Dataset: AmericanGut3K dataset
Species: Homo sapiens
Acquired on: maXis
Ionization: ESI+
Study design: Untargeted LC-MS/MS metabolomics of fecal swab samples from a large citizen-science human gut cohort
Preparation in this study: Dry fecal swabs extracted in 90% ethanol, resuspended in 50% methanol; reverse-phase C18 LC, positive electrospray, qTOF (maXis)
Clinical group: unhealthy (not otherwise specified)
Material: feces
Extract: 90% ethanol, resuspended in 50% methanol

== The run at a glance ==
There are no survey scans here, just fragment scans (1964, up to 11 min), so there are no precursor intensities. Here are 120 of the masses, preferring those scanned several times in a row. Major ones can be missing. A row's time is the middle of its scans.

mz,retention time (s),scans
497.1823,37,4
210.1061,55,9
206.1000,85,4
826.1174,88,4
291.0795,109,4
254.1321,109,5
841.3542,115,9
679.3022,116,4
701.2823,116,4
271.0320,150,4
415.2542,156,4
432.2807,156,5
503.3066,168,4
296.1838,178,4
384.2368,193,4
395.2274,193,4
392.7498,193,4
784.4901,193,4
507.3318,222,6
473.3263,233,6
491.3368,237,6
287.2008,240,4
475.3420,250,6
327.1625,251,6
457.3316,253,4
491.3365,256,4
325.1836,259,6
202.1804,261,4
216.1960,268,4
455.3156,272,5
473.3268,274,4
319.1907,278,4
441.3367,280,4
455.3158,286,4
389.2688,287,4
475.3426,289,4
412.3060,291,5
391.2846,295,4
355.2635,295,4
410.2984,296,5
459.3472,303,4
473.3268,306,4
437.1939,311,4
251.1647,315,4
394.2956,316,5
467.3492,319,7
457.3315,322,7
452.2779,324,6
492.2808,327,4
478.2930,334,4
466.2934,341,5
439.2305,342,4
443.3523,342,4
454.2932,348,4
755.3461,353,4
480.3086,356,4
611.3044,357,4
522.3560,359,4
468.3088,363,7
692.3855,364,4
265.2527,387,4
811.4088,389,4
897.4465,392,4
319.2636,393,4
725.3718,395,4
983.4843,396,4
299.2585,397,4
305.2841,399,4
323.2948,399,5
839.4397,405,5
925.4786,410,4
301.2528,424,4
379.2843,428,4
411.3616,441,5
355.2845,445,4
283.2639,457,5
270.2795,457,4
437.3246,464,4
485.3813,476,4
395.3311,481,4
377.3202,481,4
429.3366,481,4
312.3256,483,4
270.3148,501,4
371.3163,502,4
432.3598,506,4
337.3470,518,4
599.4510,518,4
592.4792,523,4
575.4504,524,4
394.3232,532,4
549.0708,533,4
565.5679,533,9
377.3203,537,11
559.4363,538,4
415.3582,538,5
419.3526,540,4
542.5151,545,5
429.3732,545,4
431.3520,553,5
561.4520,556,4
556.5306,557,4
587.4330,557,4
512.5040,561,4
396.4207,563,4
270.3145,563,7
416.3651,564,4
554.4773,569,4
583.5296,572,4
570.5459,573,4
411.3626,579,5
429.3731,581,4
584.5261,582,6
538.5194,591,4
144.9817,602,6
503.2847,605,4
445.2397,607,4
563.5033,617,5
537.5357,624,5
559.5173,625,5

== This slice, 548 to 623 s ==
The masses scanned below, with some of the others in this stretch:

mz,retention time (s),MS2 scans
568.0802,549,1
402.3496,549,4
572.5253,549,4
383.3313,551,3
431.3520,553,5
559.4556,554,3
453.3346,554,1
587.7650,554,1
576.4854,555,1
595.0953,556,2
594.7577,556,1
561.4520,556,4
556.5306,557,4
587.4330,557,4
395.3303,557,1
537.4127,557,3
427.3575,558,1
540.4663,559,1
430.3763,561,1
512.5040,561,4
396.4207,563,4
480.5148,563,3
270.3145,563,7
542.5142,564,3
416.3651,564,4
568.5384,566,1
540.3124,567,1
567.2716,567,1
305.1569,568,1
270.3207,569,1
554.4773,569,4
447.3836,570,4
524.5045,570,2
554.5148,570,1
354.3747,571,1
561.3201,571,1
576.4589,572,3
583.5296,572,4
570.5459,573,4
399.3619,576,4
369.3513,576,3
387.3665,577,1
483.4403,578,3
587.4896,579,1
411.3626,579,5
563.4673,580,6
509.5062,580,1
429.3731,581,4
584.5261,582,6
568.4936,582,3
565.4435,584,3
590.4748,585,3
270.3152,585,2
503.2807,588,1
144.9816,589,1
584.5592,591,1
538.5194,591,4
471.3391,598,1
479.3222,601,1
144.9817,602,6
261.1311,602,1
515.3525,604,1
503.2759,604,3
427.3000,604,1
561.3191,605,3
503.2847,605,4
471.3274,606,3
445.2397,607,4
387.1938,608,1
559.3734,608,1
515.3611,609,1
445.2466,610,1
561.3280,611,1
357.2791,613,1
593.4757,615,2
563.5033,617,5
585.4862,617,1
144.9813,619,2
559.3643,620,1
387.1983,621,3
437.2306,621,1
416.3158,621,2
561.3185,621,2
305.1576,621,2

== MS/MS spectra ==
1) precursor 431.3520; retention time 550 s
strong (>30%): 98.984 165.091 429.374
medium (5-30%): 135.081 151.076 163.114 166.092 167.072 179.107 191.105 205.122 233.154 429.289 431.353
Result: Ion formula probably C28H47O3+. This scan alone may not settle the call. Some main peaks are unassigned, so the spectrum may be mixed.

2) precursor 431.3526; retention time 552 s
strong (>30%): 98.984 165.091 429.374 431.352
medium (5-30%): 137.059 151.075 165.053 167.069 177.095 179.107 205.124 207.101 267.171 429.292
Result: Ion formula probably C28H47O3+. This scan alone may not settle the call.

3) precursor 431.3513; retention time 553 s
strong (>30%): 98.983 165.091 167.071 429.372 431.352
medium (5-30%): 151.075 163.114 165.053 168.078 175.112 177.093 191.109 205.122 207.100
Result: Composition C28H47O3+; not identified further. This scan alone may not settle the call. (p = 0.93).
Peaks:
431.352: C28H47O3+ (precursor)
207.100: C12H15O3+
205.122: C13H17O2+
175.112: C12H15O+
168.078: C9H12O3+•
167.071: C9H11O3+
165.091: C10H13O2+
151.075: C9H11O2+

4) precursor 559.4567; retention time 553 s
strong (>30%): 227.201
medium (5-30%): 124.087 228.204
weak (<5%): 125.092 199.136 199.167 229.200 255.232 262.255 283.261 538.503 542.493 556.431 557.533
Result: Composition C32H63O7+; not identified further. This scan alone may not settle the call. (p = 0.93).
Peaks:
255.232: C16H31O2+
227.201: C14H27O2+

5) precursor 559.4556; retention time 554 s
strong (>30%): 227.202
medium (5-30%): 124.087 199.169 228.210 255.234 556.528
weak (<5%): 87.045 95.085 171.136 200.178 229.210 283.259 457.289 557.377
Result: Ion formula probably C32H63O7+. This scan alone may not settle the call. (p = 0.85).
Peaks:
227.202: C14H27O2+
199.169: C12H23O2+
Ranked candidates for C32H62O7 [M+H]+:
CCCCCCCCCCCC(=O)OCCOCCOCCOCCOC(=O)CCCCCCCCCCC: 0.18
other: 0.82

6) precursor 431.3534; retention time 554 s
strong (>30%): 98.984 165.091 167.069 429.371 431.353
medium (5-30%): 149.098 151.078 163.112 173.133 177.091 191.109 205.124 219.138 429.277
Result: Ion formula probably C28H47O3+. This scan alone may not settle the call.

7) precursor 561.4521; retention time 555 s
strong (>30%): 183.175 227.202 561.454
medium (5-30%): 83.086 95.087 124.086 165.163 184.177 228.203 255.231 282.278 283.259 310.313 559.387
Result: Small ions: 165.163 C12H21+, 83.086 C6H11+.

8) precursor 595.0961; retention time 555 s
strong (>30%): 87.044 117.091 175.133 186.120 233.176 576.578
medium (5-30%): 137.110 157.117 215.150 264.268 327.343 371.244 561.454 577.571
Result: Small ions: 87.044 C4H7O2+.

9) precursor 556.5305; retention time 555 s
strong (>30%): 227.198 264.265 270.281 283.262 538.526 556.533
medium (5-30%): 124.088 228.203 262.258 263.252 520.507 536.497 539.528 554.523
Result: Ion formula probably C34H70NO4+.

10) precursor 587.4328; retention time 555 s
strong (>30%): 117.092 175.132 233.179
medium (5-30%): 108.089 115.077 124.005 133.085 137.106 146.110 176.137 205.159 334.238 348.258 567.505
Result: Ion formula probably C36H59O6+. This scan alone may not settle the call. (p = 0.76).
Peaks:
205.159: C14H21O+
175.132: C9H19O3+
117.092: C6H13O2+

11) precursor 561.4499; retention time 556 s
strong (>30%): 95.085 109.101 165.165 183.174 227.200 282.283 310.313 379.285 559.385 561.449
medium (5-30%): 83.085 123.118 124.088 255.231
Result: Small ions: 165.165 C12H21+, 109.101 C8H13+, 95.085 C7H11+, 83.085 C6H11+.

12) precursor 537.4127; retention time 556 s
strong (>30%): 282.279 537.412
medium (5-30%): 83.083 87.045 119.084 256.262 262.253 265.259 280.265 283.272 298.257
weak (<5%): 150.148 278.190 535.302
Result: Ion formula probably C30H58NaO6+. This ion alone may not settle the call.

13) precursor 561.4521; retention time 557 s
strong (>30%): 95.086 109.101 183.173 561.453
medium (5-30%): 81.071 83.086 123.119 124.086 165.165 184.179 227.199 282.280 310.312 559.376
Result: Small ions: 165.165 C12H21+, 124.086 C6H10N3+, 109.101 C8H13+, 95.086 C7H11+, 83.086 C6H11+, 81.071 C6H9+.

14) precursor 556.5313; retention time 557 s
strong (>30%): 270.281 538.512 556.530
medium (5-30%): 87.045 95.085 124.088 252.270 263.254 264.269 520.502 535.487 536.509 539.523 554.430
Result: Composition C34H70NO4+; not identified further. This scan alone may not settle the call.

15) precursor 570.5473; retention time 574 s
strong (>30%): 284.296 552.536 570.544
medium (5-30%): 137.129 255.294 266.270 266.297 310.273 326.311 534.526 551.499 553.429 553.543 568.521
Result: Likely formula C35H71NO4 ([M+H]+, ion C35H72NO4+). (p = 0.81).
Peaks:
570.544: C35H72NO4+ (precursor)
552.536: C35H70NO3+
534.526: C35H68NO2+
310.273: C19H36NO2+
284.296: C18H38NO+

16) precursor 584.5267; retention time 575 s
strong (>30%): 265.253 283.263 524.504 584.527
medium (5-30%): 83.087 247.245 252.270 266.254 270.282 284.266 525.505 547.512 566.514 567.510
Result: Ion formula probably C35H70NO5+. (p = 0.56).
Peaks:
584.527: C35H70NO5+ (precursor)
566.514: C35H68NO4+
524.504: C33H66NO3+
283.263: C18H35O2+
265.253: C18H33O+
252.270: C17H34N+

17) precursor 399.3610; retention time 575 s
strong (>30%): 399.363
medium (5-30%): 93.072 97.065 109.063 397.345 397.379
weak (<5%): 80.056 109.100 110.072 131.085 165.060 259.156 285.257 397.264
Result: Composition C28H47O+; not identified further. This scan alone may not settle the call.

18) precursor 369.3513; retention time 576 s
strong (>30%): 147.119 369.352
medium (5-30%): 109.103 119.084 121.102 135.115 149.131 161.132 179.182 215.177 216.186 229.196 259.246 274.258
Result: Composition C27H45+; not identified further.

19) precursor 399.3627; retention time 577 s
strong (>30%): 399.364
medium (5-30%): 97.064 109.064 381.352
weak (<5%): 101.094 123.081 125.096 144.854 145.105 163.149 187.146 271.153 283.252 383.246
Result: Likely formula C28H46O ([M+H]+, ion C28H47O+).

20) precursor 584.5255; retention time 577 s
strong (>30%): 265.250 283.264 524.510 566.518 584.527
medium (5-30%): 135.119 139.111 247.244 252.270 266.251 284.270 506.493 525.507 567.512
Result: Composition C35H70NO5+; not identified further. This scan alone may not settle the call.

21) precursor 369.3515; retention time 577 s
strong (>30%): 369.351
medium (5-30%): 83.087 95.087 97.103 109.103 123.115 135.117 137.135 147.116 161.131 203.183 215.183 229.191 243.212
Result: Composition C27H45+; not identified further. This scan alone may not settle the call.

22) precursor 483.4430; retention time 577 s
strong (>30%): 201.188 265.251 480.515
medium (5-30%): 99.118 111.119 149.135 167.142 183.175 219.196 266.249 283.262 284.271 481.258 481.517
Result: Composition C30H59O4+; not identified further. This scan alone may not settle the call.

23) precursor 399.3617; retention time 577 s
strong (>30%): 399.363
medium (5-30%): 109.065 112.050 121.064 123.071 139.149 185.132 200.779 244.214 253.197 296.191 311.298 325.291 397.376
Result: Ion formula probably C28H47O+.

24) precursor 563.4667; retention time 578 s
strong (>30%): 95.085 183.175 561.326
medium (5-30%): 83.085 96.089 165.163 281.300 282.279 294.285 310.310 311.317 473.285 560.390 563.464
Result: Small ions: 165.163 C12H21+, 95.085 C7H11+, 83.085 C6H11+.

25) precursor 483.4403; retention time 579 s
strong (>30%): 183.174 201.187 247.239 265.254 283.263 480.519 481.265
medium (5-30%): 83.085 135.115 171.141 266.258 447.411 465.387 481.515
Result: Likely formula C30H58O4 ([M+H]+, ion C30H59O4+). Some main peaks are unassigned, so the spectrum may be mixed.

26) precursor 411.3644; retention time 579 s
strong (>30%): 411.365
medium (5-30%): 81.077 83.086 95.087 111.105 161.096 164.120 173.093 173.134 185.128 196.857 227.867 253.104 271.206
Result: Small ions: 83.086 C6H11+.

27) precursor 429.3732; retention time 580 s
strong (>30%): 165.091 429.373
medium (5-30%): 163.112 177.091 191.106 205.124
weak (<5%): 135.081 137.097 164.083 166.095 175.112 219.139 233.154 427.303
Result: Likely formula C29H48O2 ([M+H]+, ion C29H49O2+). (p = 0.73). Class: Prenol lipids.
Peaks:
429.373: C29H49O2+ (precursor)
233.154: C15H21O2+
219.139: C14H19O2+
191.106: C12H15O2+
177.091: C11H13O2+
175.112: C12H15O+
165.091: C10H13O2+
163.112: C11H15O+

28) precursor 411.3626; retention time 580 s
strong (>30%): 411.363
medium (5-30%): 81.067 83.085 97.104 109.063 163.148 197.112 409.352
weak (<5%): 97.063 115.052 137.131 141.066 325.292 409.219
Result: Composition C29H47O+; not identified further.

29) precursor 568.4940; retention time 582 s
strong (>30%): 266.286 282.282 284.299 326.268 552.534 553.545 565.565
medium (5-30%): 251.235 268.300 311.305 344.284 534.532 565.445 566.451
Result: Ion formula probably C34H66NO5+. Some main peaks are unassigned, so the spectrum may be mixed.

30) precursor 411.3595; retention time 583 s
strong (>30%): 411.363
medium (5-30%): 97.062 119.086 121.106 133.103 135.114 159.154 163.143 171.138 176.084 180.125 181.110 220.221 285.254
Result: Ion formula probably C29H47O+. This scan alone may not settle the call.

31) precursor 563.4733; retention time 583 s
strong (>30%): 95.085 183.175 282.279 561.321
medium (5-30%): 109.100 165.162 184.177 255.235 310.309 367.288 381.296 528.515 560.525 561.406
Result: Small ions: 109.100 C8H13+, 95.085 C7H11+.

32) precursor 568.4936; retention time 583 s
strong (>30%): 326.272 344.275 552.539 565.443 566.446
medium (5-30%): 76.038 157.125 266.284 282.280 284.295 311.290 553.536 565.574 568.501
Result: Composition C34H66NO5+; not identified further. Some main peaks are unassigned, so the spectrum may be mixed.

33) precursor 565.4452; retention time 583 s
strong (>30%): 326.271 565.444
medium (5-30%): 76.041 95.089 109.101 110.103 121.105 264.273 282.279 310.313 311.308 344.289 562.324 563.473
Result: Ion formula probably C32H62NaO6+. This ion alone may not settle the call. Some main peaks are unassigned, so the spectrum may be mixed.

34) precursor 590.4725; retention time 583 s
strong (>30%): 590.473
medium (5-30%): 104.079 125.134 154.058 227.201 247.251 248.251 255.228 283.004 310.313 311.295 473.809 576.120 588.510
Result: Ion formula probably C34H65NNaO5+. This ion alone may not settle the call.

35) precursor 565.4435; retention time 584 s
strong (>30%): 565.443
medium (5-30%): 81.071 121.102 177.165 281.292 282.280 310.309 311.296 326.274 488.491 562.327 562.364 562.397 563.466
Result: Ion formula probably C32H62NaO6+. This ion alone may not settle the call.

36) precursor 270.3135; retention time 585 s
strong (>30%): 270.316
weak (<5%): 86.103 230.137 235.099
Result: Ion formula probably C18H40N+. This scan alone may not settle the call.

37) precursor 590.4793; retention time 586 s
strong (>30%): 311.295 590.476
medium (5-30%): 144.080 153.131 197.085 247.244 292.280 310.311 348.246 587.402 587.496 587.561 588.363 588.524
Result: Ion formula probably C36H64NO5+.

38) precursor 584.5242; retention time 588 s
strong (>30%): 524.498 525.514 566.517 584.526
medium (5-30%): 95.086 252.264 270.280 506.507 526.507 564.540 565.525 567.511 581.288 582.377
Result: Ion formula probably C35H70NO5+.

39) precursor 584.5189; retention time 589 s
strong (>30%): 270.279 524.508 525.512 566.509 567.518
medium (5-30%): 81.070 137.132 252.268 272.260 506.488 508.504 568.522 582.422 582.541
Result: Losses from the precursor: H2O to 566.509. Small ions: 137.132 C10H17+, 81.070 C6H9+.

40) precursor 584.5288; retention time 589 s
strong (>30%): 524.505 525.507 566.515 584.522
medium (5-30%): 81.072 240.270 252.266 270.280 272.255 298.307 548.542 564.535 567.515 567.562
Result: Ion formula probably C35H70NO5+. This scan alone may not settle the call. (p = 0.85).
Peaks:
584.522: C35H70NO5+ (precursor)
566.515: C35H68NO4+
524.505: C33H66NO3+
270.280: C17H36NO+
240.270: C16H34N+

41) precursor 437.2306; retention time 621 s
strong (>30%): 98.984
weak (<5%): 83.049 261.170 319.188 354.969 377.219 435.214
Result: Tentative formulas, best first: C20H38O8P+, score 0.47.

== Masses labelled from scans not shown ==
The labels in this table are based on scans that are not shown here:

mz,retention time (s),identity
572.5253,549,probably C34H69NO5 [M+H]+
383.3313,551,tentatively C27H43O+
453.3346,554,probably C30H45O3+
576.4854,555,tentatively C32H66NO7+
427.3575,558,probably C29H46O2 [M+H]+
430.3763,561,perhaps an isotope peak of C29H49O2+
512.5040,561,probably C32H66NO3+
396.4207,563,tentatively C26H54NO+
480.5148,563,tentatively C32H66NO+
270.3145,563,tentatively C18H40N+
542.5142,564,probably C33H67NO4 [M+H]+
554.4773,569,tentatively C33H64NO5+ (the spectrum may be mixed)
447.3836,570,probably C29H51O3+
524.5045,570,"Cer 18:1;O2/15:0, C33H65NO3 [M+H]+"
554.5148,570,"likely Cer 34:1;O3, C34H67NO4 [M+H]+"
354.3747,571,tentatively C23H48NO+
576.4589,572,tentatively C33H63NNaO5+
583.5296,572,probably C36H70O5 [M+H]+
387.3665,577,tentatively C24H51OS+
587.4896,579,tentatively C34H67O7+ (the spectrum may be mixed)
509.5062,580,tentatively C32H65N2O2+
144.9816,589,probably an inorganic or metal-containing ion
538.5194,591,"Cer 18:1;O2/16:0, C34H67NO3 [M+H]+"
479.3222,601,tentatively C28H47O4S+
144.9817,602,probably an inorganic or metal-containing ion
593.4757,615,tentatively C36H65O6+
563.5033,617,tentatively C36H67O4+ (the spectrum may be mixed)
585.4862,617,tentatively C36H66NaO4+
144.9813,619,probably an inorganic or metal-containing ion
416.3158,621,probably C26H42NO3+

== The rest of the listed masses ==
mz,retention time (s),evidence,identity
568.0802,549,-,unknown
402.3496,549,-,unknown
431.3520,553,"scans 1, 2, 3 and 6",tentatively C28H47O3+ (the spectrum may be mixed)
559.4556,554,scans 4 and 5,probably C32H63O7+
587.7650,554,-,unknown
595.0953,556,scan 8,unknown
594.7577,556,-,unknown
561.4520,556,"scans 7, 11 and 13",unknown
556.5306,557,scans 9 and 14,tentatively C34H70NO4+
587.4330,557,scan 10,tentatively C36H59O6+
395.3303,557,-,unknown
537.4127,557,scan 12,tentatively C30H58NaO6+
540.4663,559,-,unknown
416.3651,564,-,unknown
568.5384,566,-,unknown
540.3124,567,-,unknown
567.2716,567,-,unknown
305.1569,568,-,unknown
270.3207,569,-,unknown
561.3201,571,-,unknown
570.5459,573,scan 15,probably C35H71NO4 [M+H]+
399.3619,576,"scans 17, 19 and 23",probably C28H46O [M+H]+
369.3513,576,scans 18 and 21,probably C27H45+
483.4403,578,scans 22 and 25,probably C30H58O4 [M+H]+ (the spectrum may be mixed)
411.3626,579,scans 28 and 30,probably C29H47O+
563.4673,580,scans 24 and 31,unknown
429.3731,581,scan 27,probably C29H48O2 [M+H]+
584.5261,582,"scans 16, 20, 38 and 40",tentatively C35H70NO5+
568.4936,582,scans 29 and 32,tentatively C34H66NO5+ (the spectrum may be mixed)
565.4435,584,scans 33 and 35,tentatively C32H62NaO6+ (the spectrum may be mixed)
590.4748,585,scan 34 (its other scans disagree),tentatively C34H65NNaO5+
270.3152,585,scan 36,tentatively C18H40N+
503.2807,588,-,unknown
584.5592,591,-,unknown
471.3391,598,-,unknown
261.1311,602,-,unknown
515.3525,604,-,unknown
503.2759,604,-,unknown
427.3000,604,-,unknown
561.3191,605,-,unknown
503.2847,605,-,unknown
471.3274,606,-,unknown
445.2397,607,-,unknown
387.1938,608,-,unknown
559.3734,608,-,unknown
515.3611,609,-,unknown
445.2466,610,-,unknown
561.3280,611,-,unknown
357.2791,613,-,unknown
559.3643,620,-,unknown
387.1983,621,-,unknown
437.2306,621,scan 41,unknown
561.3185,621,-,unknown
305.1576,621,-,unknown